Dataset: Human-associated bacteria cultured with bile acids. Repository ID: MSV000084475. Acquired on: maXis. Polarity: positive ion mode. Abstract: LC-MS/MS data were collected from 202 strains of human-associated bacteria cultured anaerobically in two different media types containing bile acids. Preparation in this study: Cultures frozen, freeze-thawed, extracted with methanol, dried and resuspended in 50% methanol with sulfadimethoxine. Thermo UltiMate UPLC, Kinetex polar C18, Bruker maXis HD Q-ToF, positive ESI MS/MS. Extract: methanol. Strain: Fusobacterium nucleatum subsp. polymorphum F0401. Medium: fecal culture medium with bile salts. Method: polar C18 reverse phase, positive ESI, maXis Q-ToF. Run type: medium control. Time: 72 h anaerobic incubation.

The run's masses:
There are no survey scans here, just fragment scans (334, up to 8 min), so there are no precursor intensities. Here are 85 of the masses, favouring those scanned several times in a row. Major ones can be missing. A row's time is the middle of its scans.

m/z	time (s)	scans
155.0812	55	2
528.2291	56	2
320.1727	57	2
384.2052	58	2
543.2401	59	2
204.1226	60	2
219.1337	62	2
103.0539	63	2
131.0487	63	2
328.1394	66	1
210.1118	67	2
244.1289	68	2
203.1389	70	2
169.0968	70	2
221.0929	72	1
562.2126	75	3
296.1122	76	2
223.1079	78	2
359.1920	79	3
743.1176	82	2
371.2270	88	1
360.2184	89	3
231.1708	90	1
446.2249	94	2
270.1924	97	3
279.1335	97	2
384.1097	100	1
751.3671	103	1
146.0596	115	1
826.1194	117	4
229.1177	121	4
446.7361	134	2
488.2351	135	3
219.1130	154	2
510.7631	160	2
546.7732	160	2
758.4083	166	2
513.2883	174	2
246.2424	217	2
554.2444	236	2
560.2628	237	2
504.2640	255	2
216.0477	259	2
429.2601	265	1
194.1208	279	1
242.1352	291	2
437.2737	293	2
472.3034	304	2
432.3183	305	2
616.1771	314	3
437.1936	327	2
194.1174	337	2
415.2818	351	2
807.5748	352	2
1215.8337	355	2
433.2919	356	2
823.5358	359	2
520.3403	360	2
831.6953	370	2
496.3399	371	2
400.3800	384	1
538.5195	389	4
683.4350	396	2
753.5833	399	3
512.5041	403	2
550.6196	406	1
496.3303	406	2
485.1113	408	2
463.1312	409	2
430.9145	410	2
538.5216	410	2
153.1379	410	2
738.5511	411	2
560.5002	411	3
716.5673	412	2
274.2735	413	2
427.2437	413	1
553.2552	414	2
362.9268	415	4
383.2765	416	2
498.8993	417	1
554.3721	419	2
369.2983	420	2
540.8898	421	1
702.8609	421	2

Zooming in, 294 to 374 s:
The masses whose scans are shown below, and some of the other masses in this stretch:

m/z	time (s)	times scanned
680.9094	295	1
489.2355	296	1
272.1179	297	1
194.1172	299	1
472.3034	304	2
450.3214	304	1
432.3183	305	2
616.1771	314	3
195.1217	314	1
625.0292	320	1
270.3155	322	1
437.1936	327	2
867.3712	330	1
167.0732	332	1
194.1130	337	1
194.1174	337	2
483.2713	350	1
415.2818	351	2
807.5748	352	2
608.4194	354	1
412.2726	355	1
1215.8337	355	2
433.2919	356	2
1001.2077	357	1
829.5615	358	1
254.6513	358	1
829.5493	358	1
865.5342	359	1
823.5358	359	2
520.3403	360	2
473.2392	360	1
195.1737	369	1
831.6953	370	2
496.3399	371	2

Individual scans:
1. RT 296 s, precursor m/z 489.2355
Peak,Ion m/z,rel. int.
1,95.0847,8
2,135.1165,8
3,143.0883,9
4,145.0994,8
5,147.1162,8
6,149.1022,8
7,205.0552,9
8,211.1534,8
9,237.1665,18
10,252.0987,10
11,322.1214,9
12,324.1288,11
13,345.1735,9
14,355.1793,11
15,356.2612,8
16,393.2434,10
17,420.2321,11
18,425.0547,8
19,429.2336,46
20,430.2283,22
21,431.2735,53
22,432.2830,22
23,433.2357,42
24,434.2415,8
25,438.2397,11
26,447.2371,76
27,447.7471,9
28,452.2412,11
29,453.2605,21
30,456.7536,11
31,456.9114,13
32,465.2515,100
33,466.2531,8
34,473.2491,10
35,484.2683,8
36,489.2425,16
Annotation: Losses from the precursor: HCl to 453.2605. Fragments with one fitting formula: 147.1162 C11H15+, 135.1165 C10H15+, 95.0847 C7H11+. No confident formula. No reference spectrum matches.

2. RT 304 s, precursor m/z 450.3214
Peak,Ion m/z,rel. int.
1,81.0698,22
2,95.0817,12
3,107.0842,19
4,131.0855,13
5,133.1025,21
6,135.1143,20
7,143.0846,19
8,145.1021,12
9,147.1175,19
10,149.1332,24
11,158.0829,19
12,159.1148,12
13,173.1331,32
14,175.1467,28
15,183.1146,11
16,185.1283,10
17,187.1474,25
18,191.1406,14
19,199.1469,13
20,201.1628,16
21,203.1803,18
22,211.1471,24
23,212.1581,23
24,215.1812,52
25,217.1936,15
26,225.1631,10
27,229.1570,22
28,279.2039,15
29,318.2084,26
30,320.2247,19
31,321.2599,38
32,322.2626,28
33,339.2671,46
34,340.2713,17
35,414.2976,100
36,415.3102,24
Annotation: Composition C26H44NO5+; not identified further. A better scan would help confirm this.

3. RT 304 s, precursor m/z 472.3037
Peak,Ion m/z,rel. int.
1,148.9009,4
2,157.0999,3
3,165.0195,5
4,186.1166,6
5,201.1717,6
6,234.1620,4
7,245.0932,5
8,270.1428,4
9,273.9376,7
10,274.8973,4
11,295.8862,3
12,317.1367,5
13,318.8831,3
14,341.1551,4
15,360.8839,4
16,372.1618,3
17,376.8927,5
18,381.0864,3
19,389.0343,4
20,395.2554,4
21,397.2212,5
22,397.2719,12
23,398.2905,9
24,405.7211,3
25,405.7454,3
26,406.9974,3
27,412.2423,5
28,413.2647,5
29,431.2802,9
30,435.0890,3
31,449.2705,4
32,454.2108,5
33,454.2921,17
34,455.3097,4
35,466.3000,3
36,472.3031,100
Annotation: Tentatively glycodeoxycholic acid, CC(CCC(=O)NCC(=O)O)C1CCC2C3CCC4CC(O)CCC4(C)C3CC(O)C12C or a related isomer (C26H43NO5, [M+Na]+). Confidence 0.56.
Fragment ions:
  234.1620: C15H22O2+•
  317.1367: C16H22NaO5+
  395.2554: C24H36NaO3+ (C2H7NO2 lost)
  397.2719: C24H38NaO3+ (C2H5NO2 lost)
  398.2905: C22H40NO5+ (C4H3Na lost)
  413.2647: C24H38NaO4+ (C2H5NO lost)
  431.2802: C26H39O5+
  454.2921: C26H41NNaO4+ (H2O lost)
  472.3031: C26H43NNaO5+ (precursor)
Chance of each structure for C26H43NO5 [M+Na]+:
  0.20 glycodeoxycholic acid, CC(CCC(=O)NCC(=O)O)C1CCC2C3CCC4CC(O)CCC4(C)C3CC(O)C12C
  0.80 not listed

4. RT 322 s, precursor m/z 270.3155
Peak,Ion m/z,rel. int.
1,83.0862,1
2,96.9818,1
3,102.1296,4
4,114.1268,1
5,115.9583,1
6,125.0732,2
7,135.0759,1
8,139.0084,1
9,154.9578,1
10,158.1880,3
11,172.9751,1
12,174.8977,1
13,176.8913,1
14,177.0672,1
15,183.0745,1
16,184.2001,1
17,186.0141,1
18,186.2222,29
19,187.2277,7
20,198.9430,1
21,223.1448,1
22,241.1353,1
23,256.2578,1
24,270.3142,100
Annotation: Composition C18H40N+; not identified further. A better scan would help confirm this. Confidence 0.97.
Fragment ions:
  186.2222: C12H28N+ (C6H12 lost)
  270.3142: C18H40N+ (precursor)

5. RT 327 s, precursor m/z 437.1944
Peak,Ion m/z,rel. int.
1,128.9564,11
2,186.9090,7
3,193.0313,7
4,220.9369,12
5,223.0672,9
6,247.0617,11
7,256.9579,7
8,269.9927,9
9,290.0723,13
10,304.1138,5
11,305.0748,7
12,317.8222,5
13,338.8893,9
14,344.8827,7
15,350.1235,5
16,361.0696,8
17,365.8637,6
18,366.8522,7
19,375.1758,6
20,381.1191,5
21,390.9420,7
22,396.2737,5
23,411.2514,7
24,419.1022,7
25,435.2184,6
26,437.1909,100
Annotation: Best ion formula, uncertain: C24H30NaO6+. A better scan would help confirm this.

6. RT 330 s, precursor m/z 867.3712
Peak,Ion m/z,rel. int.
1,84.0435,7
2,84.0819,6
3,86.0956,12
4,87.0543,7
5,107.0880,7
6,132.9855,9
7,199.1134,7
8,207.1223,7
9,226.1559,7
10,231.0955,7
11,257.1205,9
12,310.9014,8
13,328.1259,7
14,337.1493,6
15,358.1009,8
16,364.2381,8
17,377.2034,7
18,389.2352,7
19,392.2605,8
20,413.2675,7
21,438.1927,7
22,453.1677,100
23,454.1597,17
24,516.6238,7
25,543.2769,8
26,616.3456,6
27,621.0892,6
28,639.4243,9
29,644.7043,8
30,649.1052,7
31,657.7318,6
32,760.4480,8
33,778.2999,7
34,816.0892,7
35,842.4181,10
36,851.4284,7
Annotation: Fragments with one fitting formula: 87.0543 C3H7N2O+, 86.0956 C5H12N+, 84.0435 C4H6NO+. No confident formula. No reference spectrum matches.

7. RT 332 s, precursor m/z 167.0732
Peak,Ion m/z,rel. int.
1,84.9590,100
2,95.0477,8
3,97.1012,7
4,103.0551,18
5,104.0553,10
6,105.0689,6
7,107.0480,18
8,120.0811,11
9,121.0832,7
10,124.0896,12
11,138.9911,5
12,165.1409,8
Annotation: Fragments with one fitting formula: 103.0551 C8H7+. No confident formula. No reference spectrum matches.

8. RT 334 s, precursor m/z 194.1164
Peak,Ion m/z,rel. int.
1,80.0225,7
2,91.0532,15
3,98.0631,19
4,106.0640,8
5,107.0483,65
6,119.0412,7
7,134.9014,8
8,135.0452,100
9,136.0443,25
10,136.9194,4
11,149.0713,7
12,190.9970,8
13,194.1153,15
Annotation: Composition C11H16NO2+; not identified further. A better scan would help confirm this.

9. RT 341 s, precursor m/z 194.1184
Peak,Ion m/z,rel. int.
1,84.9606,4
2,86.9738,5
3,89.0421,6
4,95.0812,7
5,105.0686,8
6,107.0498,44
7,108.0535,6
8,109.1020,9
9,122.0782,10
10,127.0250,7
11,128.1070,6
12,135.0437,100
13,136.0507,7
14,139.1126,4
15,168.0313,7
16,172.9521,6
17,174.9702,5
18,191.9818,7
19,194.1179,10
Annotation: Composition C11H16NO2+; not identified further. A better scan would help confirm this. Confidence 0.98.
Fragment ions:
  107.0498: C7H7O+ (C4H9NO lost)
  109.1020: C8H13+ (C3H3NO2 lost)
  128.1070: C7H14NO+ (C4H2O lost)
  135.0437: C8H7O2+ (C3H9N lost)
  194.1179: C11H16NO2+ (precursor)
Chance of each structure for C11H16NO2 [M]+:
  0.24 (4-carboxyphenyl)methyl-trimethylazanium, C[N+](C)(C)Cc1ccc(C(=O)O)cc1
  0.76 not listed

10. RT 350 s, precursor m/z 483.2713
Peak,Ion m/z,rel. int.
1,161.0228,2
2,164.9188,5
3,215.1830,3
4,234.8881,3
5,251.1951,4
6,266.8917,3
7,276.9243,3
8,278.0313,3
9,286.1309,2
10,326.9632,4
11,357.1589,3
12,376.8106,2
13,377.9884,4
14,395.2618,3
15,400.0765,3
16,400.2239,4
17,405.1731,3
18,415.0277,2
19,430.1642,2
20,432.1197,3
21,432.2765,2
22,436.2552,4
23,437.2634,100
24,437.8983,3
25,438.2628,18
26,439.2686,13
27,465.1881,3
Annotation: Formula candidates: C24H39N2O8+, score 0.53. Top candidate: [M+H]+ of C24H38N2O8. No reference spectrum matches.

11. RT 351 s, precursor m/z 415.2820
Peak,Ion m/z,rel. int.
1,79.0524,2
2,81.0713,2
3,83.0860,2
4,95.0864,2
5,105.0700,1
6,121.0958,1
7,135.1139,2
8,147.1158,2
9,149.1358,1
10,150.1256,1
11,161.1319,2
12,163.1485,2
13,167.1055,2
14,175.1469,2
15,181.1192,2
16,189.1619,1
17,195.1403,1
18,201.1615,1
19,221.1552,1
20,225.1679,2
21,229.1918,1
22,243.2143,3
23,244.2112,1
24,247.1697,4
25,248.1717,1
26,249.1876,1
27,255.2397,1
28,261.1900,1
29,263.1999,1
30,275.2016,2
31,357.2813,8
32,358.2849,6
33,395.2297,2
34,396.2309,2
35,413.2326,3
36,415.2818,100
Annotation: Composition C24H40NaO4+; not identified further.

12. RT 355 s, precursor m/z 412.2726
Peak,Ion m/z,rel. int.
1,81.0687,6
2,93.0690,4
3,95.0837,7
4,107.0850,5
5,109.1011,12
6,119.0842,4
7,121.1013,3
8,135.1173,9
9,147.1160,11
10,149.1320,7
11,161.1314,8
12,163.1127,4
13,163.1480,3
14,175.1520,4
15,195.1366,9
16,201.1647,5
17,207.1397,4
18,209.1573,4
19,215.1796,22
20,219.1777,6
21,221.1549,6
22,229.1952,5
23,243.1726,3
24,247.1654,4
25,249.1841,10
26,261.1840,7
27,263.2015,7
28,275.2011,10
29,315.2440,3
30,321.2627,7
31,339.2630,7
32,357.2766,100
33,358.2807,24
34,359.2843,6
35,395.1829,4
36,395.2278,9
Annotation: Fragments with one fitting formula: 149.1320 C11H17+, 147.1160 C11H15+, 135.1173 C10H15+, 109.1011 C8H13+. No confident formula. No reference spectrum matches.

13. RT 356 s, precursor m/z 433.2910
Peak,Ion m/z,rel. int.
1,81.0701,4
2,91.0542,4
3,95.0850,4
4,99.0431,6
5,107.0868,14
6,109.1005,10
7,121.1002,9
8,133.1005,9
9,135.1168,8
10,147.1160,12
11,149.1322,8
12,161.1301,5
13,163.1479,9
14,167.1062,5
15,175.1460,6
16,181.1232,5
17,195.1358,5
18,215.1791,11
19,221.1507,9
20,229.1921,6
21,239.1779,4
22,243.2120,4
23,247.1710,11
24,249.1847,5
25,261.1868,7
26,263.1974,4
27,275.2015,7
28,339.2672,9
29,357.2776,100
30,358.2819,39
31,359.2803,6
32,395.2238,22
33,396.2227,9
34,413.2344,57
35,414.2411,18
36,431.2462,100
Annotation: Composition C24H42NaO5+; not identified further. Another ion of the same compound would help confirm this.

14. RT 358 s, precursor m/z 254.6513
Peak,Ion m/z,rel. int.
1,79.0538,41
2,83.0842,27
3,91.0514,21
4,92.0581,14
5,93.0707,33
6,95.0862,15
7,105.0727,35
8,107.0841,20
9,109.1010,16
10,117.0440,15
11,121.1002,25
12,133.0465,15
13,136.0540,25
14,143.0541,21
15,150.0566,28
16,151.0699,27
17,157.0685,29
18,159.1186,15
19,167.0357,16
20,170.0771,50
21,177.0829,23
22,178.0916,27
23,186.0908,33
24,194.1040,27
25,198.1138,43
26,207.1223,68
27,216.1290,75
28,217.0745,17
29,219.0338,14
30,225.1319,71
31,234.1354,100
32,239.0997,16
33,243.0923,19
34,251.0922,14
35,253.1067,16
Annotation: No confident formula. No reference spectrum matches.

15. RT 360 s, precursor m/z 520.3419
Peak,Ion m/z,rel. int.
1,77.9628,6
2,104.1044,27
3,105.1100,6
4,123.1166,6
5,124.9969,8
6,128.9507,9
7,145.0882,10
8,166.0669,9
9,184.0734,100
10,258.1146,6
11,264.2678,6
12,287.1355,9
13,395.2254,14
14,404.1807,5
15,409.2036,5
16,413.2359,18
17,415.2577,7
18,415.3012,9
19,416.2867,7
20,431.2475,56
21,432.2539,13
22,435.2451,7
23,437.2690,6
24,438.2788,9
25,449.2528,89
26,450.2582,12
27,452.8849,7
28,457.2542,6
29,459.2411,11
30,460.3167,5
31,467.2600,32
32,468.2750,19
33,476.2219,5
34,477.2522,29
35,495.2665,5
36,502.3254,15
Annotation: Best ion formula, uncertain: C26H51NO7P+.

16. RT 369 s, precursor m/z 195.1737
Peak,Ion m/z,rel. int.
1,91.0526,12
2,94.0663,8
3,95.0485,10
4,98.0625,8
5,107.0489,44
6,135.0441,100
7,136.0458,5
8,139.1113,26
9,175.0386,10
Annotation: Best ion formula, uncertain: C13H23O+. Some main peaks are unassigned, so the spectrum may be mixed.

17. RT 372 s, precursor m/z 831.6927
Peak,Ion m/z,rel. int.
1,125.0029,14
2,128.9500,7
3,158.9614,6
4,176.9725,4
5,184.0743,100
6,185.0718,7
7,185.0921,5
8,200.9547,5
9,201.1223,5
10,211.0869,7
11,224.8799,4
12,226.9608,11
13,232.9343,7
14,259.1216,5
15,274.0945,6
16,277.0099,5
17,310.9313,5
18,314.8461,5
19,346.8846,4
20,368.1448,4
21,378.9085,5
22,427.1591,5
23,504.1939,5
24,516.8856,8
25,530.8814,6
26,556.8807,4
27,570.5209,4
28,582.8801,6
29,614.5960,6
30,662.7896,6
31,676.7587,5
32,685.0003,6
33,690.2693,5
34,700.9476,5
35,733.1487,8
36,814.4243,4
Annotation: Best ion formula, uncertain: C47H96N2O7P+.
Fragment ions:
  184.0743: C5H15NO4P+
  185.0921: C8H13N2O3+
  201.1223: C9H17N2O3+
  211.0869: C13H11N2O+

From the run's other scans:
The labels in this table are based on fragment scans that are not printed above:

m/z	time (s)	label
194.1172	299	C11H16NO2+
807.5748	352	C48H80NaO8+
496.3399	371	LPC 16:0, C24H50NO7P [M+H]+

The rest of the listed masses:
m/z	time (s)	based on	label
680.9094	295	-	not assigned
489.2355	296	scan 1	not assigned
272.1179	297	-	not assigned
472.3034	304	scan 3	tentatively glycodeoxycholic acid or an isomer, C26H43NO5 [M+Na]+
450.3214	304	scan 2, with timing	probably [M+H]+ of the molecule that gives 472.3034 (tentatively glycodeoxycholic acid or an isomer)
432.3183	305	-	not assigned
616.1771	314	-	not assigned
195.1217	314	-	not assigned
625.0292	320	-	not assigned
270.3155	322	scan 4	probably C18H40N+
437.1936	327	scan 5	tentatively C24H30NaO6+
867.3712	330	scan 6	not assigned
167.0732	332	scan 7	not assigned
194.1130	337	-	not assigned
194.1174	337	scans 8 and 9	probably C11H16NO2+
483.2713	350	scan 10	not assigned
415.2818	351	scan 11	probably C24H40NaO4+
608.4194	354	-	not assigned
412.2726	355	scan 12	not assigned
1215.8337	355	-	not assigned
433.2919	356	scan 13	probably C24H42NaO5+
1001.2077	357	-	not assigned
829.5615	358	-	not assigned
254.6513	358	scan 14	not assigned
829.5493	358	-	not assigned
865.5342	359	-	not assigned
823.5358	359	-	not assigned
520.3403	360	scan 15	tentatively C26H51NO7P+
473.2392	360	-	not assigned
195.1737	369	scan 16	tentatively C13H23O+ (the spectrum may be mixed)
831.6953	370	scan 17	tentatively C47H96N2O7P+

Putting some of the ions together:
- At 304 s, 2 masses probably come from one molecule, tentatively glycodeoxycholic acid or an isomer (C26H43NO5): 472.3034 [M+Na]+ and 450.3214 [M+H]+.